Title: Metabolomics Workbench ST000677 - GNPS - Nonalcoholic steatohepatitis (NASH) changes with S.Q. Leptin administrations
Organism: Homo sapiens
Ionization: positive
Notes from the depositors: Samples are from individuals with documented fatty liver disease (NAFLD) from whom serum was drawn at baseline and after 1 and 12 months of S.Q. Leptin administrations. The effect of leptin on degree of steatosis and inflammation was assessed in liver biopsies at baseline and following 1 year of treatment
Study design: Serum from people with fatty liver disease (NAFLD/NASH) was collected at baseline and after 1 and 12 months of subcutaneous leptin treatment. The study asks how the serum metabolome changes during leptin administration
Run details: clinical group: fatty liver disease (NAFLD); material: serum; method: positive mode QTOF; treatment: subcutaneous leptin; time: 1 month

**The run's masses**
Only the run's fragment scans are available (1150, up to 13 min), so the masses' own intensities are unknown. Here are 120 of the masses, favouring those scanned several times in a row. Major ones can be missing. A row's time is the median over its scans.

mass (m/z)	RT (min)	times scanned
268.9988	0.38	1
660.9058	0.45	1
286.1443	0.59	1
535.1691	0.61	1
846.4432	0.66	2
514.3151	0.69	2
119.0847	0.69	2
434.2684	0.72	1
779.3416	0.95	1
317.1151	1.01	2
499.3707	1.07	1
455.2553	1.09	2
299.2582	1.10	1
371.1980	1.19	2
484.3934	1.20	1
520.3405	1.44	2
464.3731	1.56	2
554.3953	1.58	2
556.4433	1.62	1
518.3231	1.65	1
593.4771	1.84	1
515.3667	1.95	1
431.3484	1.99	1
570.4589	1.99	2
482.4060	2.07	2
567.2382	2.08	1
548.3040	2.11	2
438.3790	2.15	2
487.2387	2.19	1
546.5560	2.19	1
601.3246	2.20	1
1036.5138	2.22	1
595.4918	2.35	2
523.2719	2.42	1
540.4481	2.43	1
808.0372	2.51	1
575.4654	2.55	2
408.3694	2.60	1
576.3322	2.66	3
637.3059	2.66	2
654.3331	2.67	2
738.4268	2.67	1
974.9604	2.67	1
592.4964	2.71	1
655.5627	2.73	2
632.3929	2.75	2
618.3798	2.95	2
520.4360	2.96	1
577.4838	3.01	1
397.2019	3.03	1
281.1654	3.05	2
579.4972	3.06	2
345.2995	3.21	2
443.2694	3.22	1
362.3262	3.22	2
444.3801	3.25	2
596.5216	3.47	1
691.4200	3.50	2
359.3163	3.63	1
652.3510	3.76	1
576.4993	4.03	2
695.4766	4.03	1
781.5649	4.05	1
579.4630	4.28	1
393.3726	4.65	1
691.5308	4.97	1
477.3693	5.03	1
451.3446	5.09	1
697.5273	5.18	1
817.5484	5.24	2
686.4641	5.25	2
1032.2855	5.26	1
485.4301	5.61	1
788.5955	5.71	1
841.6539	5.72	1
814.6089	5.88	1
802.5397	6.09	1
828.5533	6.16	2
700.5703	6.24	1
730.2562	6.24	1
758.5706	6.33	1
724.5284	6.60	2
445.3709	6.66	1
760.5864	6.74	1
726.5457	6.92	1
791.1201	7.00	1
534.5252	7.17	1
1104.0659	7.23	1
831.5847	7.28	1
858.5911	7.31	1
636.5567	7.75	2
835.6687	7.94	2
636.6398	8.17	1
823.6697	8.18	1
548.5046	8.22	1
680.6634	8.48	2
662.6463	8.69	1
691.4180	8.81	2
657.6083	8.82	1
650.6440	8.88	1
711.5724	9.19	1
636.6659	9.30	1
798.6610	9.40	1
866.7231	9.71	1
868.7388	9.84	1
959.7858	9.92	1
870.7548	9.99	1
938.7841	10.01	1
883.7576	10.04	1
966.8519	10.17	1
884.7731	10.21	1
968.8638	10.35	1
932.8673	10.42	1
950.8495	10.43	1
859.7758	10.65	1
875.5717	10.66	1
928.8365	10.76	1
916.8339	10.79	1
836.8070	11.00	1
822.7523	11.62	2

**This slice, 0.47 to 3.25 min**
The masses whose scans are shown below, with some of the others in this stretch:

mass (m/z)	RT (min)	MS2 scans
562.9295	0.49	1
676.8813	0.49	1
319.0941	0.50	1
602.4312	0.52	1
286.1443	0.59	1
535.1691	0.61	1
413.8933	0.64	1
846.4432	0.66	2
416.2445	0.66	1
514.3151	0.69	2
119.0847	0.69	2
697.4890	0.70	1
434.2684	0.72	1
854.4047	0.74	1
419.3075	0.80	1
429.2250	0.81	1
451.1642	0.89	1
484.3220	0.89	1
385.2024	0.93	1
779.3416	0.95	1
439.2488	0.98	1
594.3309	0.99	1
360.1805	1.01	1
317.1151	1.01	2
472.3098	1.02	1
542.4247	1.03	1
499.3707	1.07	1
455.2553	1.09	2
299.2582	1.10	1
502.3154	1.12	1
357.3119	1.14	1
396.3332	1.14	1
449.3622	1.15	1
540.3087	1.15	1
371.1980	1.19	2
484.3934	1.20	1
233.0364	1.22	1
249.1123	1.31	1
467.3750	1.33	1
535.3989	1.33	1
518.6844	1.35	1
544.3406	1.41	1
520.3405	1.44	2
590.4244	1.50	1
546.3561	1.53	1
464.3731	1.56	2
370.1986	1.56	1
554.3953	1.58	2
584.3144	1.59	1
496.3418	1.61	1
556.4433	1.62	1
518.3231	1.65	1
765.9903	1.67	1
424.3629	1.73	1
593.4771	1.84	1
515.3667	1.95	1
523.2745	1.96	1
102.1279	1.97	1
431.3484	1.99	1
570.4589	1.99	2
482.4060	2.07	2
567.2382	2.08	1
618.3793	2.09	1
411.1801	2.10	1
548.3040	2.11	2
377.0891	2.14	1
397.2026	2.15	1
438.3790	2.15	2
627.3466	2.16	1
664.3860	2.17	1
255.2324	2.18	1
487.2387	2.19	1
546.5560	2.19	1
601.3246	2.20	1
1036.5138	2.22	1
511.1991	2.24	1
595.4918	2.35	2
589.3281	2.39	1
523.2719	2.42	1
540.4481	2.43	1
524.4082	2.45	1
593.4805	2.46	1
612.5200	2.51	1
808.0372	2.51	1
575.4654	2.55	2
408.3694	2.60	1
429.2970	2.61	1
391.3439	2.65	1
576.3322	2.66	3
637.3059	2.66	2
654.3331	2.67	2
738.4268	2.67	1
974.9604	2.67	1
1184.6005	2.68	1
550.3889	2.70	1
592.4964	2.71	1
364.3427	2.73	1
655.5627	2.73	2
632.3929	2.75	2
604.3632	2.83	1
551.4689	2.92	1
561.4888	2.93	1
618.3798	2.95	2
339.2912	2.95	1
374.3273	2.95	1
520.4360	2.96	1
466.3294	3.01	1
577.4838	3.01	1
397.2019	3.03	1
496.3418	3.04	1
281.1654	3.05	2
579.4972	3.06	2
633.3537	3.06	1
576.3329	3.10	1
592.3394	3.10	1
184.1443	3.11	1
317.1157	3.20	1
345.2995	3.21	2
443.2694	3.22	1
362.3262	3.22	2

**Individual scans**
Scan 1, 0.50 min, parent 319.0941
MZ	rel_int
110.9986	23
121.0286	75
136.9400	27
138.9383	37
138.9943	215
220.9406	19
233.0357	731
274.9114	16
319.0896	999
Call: Ranked ion formulas (unconfirmed): C13H20O7P+ 0.48.

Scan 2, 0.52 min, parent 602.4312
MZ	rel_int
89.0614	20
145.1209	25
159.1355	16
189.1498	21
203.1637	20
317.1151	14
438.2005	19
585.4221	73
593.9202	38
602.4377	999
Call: Not annotated.

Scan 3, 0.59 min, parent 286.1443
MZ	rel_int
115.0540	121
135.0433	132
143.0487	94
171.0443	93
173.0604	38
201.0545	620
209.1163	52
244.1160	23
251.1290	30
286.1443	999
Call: [M+H]+ of Piperine (C17H19NO3); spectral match. c1c(C=CC=CC(=O)N2CCCCC2)ccc2c1OCO2 Stereochemistry is not determined. Compound class: Alkaloids and derivatives.
Annotated peaks:
- m/z 115.0540 C9H7+
- m/z 135.0433 C8H7O2+
- m/z 143.0487 C10H7O+
- m/z 171.0443 C11H7O2+
- m/z 173.0604 C11H9O2+ (*C=CC=Cc1ccc2c(c1)OCO2)
- m/z 201.0545 C12H9O3+ (*C(=O)C=CC=Cc1ccc2c(c1)OCO2)
- m/z 286.1443 precursor

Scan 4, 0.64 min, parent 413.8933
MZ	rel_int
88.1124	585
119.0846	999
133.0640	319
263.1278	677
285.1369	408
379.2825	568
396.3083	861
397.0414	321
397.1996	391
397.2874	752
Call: Fragments with one fitting formula: 119.0846 C9H11+, 88.1124 C5H14N+.

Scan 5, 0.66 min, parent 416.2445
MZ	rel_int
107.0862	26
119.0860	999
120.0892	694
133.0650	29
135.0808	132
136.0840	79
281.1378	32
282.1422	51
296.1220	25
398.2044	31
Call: Fragments with one fitting formula: 135.0808 C9H11O+, 119.0860 C9H11+.

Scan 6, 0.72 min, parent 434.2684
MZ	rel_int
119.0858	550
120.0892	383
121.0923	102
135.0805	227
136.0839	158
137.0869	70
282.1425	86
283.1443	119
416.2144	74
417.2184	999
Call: Fragments with one fitting formula: 135.0805 C9H11O+, 119.0858 C9H11+.

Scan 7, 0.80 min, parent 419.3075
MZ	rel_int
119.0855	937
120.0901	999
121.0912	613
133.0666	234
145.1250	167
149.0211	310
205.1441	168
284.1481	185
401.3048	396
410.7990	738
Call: Fragments with one fitting formula: 119.0855 C9H11+.

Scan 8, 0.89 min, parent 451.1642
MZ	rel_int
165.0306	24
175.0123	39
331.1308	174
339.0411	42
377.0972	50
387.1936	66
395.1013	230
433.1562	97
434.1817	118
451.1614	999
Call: Losses from the precursor: C4H8 to 395.1013.

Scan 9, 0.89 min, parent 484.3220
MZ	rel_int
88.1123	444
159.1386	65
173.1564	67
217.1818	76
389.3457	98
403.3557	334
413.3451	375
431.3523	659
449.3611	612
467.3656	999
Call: Fragments with one fitting formula: 159.1386 C9H19O2+, 88.1123 C5H14N+.

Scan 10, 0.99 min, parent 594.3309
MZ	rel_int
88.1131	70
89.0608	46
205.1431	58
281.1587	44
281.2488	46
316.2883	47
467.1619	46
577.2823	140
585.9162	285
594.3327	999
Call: Best ion formula, uncertain: C30H45N5NaO6+. The call may need more than this one scan.

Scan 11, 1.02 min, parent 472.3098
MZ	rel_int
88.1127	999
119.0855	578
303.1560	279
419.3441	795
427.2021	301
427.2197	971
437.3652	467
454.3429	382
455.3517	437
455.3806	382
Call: Fragments with one fitting formula: 119.0855 C9H11+, 88.1127 C5H14N+.

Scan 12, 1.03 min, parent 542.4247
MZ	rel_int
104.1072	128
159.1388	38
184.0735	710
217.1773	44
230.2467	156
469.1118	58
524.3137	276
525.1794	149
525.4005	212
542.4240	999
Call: Fragments with one fitting formula: 104.1072 C5H14NO+. Possible markers: 104.1072 (choline).

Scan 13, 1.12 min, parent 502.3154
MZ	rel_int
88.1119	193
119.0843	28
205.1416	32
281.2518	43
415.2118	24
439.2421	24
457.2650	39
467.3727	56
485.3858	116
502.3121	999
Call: Fragments with one fitting formula: 88.1119 C5H14N+.

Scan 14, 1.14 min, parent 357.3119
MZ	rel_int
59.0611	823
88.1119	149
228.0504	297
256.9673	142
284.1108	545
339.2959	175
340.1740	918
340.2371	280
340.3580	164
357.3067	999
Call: Fragments with one fitting formula: 88.1119 C5H14N+, 59.0611 C2H7N2+.

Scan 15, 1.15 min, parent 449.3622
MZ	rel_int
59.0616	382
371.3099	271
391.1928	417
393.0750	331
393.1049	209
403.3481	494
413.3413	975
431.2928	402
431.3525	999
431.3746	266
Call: Best ion formula, uncertain: C28H49O4+.

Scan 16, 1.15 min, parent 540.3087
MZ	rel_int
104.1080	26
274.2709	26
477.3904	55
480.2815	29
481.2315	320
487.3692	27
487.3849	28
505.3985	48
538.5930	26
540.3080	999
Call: Best ion formula, uncertain: C26H48NNaO7P+. This scan alone may not settle the call.
Annotated peaks:
- m/z 480.2815 C24H44NNaO5P+
- m/z 481.2315 C23H39NaO7P+
- m/z 540.3080 precursor

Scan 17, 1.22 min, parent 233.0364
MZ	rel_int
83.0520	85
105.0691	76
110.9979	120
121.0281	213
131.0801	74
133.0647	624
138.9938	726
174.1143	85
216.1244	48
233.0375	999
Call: Ion C13H10ClO2+, likely [M+H]+ of C13H9ClO2; structure open. The call may need more than this one scan.
Annotated peaks:
- m/z 121.0281 C7H5O2+
- m/z 133.0647 C9H9O+
- m/z 138.9938 C7H4ClO+
- m/z 233.0375 precursor

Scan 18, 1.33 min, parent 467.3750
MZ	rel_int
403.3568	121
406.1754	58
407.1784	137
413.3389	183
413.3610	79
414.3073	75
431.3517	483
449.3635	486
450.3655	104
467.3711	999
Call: Best ion formula, uncertain: C28H51O5+.
Annotated peaks:
- m/z 403.3568 C27H47O2+
- m/z 413.3389 C28H45O2+
- m/z 413.3610 C25H49O4+
- m/z 431.3517 C28H47O3+
- m/z 449.3635 C28H49O4+
- m/z 467.3711 precursor

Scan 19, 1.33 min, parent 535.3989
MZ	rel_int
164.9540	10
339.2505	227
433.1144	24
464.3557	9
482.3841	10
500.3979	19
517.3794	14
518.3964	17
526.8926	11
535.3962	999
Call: Best ion formula, uncertain: C30H56NaO6+. This ion alone may not settle the call.

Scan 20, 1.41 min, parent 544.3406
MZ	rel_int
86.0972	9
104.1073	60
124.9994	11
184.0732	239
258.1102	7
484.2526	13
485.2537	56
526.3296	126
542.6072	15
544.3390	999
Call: Lipid: LPC 20:4 (C28H50NO7P, [M+H]+).
Annotated peaks:
- m/z 104.1073 C5H14NO+
- m/z 124.9994 C2H6O4P+
- m/z 184.0732 C5H15NO4P+
- m/z 526.3296 C28H49NO6P+
- m/z 544.3390 precursor

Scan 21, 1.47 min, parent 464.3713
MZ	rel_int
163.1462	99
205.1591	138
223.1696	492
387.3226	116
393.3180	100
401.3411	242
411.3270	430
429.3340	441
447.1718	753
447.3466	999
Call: Ion C28H50NO4+, likely [M+NH4]+ of C28H46O4; structure open.
Annotated peaks:
- m/z 205.1591 C14H21O+
- m/z 223.1696 C14H23O2+
- m/z 401.3411 C27H45O2+
- m/z 411.3270 C28H43O2+
- m/z 429.3340 C28H45O3+
- m/z 447.3466 C28H47O4+

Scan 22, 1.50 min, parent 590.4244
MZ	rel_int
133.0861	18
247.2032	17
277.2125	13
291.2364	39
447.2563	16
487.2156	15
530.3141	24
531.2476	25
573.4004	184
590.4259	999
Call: Best ion formula, uncertain: C31H60NO9+. This scan alone may not settle the call.
Annotated peaks:
- m/z 447.2563 C22H39O9+
- m/z 573.4004 C31H57O9+
- m/z 590.4259 precursor
Chance of each structure for C31H56O9 [M+NH4]+:
- CCCCCCCCCc1ccc(OCCOCCOCCOCCOCCOCCOCCOCCO)cc1, p=0.38
- not listed, p=0.62

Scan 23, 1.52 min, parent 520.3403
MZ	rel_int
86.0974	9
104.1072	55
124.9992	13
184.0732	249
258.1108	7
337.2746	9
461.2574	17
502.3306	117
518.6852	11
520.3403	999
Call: Fragments are those of a lysophosphatidylcholine. Mass fits LPC 18:2, C26H50NO7P, as [M+H]+.
Annotated peaks:
- m/z 104.1072 C5H14NO+
- m/z 124.9992 C2H6O4P+
- m/z 184.0732 C5H15NO4P+
- m/z 502.3306 C26H49NO6P+
- m/z 520.3403 precursor

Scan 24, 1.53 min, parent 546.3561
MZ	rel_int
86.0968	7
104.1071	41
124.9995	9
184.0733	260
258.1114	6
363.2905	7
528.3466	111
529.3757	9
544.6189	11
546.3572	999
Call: lysophosphatidylcholine; LPC 20:3; C28H52NO7P; [M+H]+. Double-bond position and branching are not determined.
Annotated peaks:
- m/z 104.1071 C5H14NO+
- m/z 184.0733 C5H15NO4P+
- m/z 528.3466 C28H51NO6P+
- m/z 546.3572 precursor

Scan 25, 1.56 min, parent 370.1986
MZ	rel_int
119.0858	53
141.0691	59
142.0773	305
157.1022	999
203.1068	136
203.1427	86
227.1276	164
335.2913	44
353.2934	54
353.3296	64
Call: Fragments with one fitting formula: 141.0691 C11H9+, 119.0858 C9H11+.

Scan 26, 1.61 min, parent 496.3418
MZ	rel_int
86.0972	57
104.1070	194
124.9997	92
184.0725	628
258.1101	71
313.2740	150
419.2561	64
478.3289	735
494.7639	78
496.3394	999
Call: lysophosphatidylcholine; LPC 16:0; C24H50NO7P; [M+H]+. Branching and the place of the chain on the backbone are not determined.
Annotated peaks:
- m/z 86.0972 C5H12N+
- m/z 104.1070 C5H14NO+
- m/z 124.9997 C2H6O4P+
- m/z 184.0725 C5H15NO4P+
- m/z 258.1101 C8H21NO6P+
- m/z 313.2740 C19H37O3+
- m/z 419.2561 C21H40O6P+
- m/z 478.3289 C24H49NO6P+
- m/z 496.3394 precursor

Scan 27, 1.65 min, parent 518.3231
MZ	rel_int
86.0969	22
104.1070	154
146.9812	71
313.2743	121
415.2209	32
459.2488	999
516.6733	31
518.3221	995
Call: Appears at about the same time as scan 26, and the two masses fit one molecule, C24H50NO7P, as [M+H]+ there and [M+Na]+ here. C24H50NO7P, seen as [M+Na]+: LPC 16:0. Branching and the place of the chain on the backbone are not determined. Compound class: lysophosphatidylcholine.
Annotated peaks:
- m/z 86.0969 C5H12N+
- m/z 104.1070 C5H14NO+
- m/z 146.9812 C2H5NaO4P+
- m/z 313.2743 C19H37O3+
- m/z 459.2488 C21H41NaO7P+
- m/z 518.3221 precursor

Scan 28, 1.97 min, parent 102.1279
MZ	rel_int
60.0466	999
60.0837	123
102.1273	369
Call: Best ion formula, uncertain: C6H16N+. Much of the strong signal is not assigned to this ion.

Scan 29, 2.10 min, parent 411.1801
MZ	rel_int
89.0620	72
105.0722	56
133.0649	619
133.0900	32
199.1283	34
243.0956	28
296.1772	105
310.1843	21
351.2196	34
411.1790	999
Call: Best ion formula, uncertain: C24H27O6+.
Annotated peaks:
- m/z 133.0649 C9H9O+
- m/z 296.1772 C20H24O2+•
- m/z 411.1790 precursor
Chance of each structure for C24H26O6 [M+H]+:
- Cc1cc(C)cc(C(=O)OC2COC3C(OC(=O)c4cc(C)cc(C)c4)COC23)c1 (in silico), p=0.14
- not listed, p=0.86

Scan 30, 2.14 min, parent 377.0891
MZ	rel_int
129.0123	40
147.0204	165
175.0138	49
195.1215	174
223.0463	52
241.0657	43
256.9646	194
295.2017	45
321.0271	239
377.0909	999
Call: Likely iron adduct ion: FeC17H23NO5+.

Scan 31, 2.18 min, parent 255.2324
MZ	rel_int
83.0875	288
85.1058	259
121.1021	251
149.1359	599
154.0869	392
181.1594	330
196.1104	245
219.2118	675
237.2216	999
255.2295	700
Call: Losses from the precursor: H2O to 237.2216.

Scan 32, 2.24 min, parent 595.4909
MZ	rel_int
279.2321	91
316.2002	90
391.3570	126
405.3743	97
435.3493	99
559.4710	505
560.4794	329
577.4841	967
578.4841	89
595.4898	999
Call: Ion C36H67O6+, likely [M+H]+ of C36H66O6; structure open.
Annotated peaks:
- m/z 279.2321 C18H31O2+
- m/z 391.3570 C26H47O2+
- m/z 405.3743 C27H49O2+
- m/z 559.4710 C36H63O4+
- m/z 560.4794 C36H64O4+•
- m/z 577.4841 C36H65O5+
- m/z 595.4898 precursor

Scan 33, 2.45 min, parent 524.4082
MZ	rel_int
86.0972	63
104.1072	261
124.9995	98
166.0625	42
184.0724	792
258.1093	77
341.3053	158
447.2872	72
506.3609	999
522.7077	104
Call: Fragments with one fitting formula: 104.1072 C5H14NO+, 86.0972 C5H12N+. Possible markers: 104.1072 (choline).

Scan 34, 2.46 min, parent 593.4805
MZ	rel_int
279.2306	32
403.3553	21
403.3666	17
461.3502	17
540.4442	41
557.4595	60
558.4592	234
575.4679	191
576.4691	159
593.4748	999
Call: Composition C36H65O6+; not identified further. This scan alone may not settle the call.

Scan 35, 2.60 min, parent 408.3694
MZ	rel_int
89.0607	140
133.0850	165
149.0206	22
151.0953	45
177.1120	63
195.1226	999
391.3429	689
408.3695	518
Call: Tentatively 2-[2-[2-(2-tetradecoxyethoxy)ethoxy]ethoxy]ethanol, CCCCCCCCCCCCCCOCCOCCOCCOCCO or a related isomer (C22H46O5, [M+NH4]+). Class: Organooxygen compounds.
Annotated peaks:
- m/z 151.0953 C6H15O4+
- m/z 195.1226 C8H19O5+
- m/z 391.3429 C22H47O5+
- m/z 408.3695 precursor

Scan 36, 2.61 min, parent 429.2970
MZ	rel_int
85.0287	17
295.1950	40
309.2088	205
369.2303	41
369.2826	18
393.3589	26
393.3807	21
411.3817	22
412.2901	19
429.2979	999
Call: Elutes with scan 35, and the two masses fit one molecule, C22H46O5, as [M+NH4]+ there and [M+K]+ here. That would make the ion C22H46KO5+.

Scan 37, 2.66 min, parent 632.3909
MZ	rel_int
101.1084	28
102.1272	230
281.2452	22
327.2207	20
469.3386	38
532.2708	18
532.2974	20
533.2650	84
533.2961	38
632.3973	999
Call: Fragments with one fitting formula: 102.1272 C6H16N+.

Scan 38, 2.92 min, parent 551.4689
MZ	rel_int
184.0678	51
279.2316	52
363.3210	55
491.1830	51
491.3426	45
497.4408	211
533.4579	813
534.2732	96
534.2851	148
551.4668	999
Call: Ranked ion formulas (unconfirmed): C34H63O5+ 0.82. If right, neutral C34H62O5, [M+H]+. Under C34H63O5+: peaks explained: 533.4579 C34H61O4+, 279.2316 C18H31O2+. Losses from the precursor: H2O to 533.4579.

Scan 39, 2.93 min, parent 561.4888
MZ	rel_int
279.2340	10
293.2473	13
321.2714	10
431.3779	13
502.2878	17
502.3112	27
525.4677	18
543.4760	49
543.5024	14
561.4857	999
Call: Best ion formula, uncertain: C36H65O4+.

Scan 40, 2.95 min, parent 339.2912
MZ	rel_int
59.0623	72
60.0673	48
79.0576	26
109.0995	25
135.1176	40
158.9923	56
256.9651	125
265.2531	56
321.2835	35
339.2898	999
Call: Fragments with one fitting formula: 135.1176 C10H15+.

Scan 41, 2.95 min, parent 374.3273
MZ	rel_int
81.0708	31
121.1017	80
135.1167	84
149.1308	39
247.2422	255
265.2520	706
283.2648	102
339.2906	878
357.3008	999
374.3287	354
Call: Lipid MG 18:1 (C21H40O4, [M+NH4]+); chains and positions are not fixed.
Annotated peaks:
- m/z 121.1017 C9H13+
- m/z 135.1167 C10H15+
- m/z 247.2422 C18H31+
- m/z 265.2520 C18H33O+
- m/z 339.2906 C21H39O3+
- m/z 357.3008 C21H41O4+
- m/z 374.3287 precursor

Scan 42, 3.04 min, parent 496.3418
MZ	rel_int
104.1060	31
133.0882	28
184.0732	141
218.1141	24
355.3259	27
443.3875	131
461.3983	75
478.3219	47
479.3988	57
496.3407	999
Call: Best ion formula, uncertain: C24H51NO7P+.

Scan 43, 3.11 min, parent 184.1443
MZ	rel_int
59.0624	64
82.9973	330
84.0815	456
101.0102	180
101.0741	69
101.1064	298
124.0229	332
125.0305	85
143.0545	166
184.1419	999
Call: Fragments with one fitting formula: 101.1064 C5H13N2+, 84.0815 C5H10N+. Possible markers: 84.0815 (lysine or pipecolate immonium).

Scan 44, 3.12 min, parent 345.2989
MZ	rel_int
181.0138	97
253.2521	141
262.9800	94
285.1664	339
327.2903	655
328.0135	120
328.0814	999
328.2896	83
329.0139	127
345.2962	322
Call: Composition C20H41O4+; not identified further.

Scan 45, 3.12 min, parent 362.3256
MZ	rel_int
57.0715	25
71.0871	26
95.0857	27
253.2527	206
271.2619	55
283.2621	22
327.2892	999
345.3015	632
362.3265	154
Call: Probably MG 17:0, C20H40O4, as [M+NH4]+.
Annotated peaks:
- m/z 253.2527 C17H33O+
- m/z 271.2619 C17H35O2+
- m/z 327.2892 C20H39O3+
- m/z 345.3015 C20H41O4+
- m/z 362.3265 precursor

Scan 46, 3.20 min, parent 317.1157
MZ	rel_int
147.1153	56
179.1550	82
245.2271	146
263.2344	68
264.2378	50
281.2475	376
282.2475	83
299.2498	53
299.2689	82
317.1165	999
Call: Best ion formula, uncertain: C16H22KO4+. This ion alone may not settle the call.

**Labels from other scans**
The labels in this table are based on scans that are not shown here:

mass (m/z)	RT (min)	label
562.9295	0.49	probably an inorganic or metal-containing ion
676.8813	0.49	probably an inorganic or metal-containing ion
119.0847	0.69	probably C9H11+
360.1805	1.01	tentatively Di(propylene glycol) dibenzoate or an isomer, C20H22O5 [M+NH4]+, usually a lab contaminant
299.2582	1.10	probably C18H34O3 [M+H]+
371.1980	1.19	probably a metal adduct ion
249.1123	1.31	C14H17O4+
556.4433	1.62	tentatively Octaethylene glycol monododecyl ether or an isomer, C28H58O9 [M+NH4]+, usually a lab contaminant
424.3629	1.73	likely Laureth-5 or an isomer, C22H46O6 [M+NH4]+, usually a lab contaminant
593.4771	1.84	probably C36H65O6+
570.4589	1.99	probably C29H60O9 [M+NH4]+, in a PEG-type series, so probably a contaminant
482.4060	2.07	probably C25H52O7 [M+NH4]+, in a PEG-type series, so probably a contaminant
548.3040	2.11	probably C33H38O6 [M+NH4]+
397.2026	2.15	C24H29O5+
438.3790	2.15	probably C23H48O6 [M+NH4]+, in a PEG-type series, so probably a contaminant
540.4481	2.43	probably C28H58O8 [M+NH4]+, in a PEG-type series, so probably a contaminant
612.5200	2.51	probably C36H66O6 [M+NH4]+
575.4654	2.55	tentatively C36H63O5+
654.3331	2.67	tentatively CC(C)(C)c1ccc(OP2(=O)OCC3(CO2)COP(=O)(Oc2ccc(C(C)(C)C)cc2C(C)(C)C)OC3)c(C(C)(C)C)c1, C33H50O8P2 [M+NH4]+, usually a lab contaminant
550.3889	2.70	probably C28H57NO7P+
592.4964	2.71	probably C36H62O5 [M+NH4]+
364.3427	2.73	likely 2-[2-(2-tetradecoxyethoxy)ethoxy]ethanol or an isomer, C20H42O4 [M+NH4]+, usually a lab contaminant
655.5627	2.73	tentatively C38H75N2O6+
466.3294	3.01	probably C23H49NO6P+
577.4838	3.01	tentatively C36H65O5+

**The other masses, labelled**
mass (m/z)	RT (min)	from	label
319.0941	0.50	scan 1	no label
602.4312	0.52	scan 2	no label
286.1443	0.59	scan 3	putatively Piperine, C17H19NO3 [M+H]+
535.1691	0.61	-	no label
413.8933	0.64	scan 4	no label
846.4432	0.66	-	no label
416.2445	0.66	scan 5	no label
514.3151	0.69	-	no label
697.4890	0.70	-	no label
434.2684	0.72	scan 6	no label
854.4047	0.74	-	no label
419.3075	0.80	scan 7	no label
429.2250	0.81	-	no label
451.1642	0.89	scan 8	no label
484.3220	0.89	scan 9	no label
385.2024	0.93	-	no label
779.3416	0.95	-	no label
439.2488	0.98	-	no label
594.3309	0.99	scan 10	tentatively C30H45N5NaO6+
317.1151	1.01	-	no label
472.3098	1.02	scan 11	no label
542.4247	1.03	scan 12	no label
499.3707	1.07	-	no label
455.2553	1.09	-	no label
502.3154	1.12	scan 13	no label
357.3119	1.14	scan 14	no label
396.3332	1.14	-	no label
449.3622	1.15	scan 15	tentatively C28H49O4+
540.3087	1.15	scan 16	tentatively C26H48NNaO7P+
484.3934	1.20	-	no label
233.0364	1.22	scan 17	probably C13H9ClO2 [M+H]+
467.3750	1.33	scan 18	tentatively C28H51O5+
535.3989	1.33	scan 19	tentatively C30H56NaO6+
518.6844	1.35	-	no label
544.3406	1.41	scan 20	LPC 20:4, C28H50NO7P [M+H]+
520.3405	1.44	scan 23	LPC 18:2, C26H50NO7P [M+H]+
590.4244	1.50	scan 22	tentatively C31H60NO9+
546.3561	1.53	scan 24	LPC 20:3, C28H52NO7P [M+H]+
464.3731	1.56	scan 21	probably C28H46O4 [M+NH4]+
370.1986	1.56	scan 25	no label
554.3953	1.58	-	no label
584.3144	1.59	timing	probably [M+K]+ of the molecule that gives 546.3561 (LPC 20:3)
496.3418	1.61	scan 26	LPC 16:0, C24H50NO7P [M+H]+
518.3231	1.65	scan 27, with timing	probably [M+Na]+ of the molecule that gives 496.3418 (LPC 16:0)
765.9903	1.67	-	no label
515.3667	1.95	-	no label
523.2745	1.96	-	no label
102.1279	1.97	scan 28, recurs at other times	tentatively C6H16N+ (the spectrum may be mixed) (perhaps background, or a peak's tail)
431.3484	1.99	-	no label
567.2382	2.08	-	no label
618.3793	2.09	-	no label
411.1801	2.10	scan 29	tentatively C24H27O6+
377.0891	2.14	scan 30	probably an iron adduct ion
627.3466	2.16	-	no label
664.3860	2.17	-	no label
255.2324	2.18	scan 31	no label
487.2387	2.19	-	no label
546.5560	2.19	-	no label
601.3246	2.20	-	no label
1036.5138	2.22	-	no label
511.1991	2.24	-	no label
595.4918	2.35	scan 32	probably C36H66O6 [M+H]+
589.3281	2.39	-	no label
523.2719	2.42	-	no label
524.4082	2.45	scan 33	no label
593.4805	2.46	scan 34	probably C36H65O6+
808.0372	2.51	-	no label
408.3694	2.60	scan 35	tentatively 2-[2-[2-(2-tetradecoxyethoxy)ethoxy]ethoxy]ethanol or an isomer, C22H46O5 [M+NH4]+, usually a lab contaminant
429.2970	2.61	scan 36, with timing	probably [M+K]+ of the molecule that gives 408.3694 (C22H46O5), usually a lab contaminant
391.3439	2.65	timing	probably [M+H]+ of the molecule that gives 408.3694 (C22H46O5), usually a lab contaminant
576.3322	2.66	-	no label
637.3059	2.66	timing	probably [M+H]+ of the molecule that gives 654.3331 (C33H50O8P2), usually a lab contaminant
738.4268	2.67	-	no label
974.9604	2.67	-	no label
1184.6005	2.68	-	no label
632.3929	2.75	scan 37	no label
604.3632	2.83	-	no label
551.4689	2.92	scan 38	no label
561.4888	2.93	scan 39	tentatively C36H65O4+
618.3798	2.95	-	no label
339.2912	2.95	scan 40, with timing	probably [M+H-H2O]+ of the molecule that gives 374.3273 (MG 18:1)
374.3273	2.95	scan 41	MG 18:1, C21H40O4 [M+NH4]+
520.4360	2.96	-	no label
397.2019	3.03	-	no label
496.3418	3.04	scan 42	tentatively C24H51NO7P+
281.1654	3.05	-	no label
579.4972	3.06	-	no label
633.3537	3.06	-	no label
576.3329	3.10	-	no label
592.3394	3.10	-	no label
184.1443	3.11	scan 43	no label
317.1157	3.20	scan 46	tentatively C16H22KO4+
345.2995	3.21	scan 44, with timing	probably [M+H]+ of the molecule that gives 362.3262 (likely MG 17:0)
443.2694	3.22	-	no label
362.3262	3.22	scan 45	likely MG 17:0, C20H40O4 [M+NH4]+

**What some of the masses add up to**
- At 1.53 min, 2 masses probably come from one molecule, LPC 20:3 (C28H52NO7P): 546.3561 [M+H]+ and 584.3144 [M+K]+.
- At 1.61 min, 2 masses probably come from one molecule, LPC 16:0 (C24H50NO7P): 496.3418 [M+H]+ and 518.3231 [M+Na]+.
- At 2.60 min, 3 masses probably come from one molecule, tentatively 2-[2-[2-(2-tetradecoxyethoxy)ethoxy]ethoxy]ethanol or an isomer (C22H46O5), usually a lab contaminant: 408.3694 [M+NH4]+, 391.3439 [M+H]+ and 429.2970 [M+K]+.
- At 2.67 min, 2 masses probably come from one molecule, tentatively CC(C)(C)c1ccc(OP2(=O)OCC3(CO2)COP(=O)(Oc2ccc(C(C)(C)C)cc2C(C)(C)C)OC3)c(C(C)(C)C)c1 (C33H50O8P2), usually a lab contaminant: 654.3331 [M+NH4]+ and 637.3059 [M+H]+.
- At 2.95 min, 2 masses probably come from one molecule, MG 18:1 (C21H40O4): 374.3273 [M+NH4]+ and 339.2912 [M+H-H2O]+.
- At 3.22 min, 2 masses probably come from one molecule, likely MG 17:0 (C20H40O4): 362.3262 [M+NH4]+ and 345.2995 [M+H]+.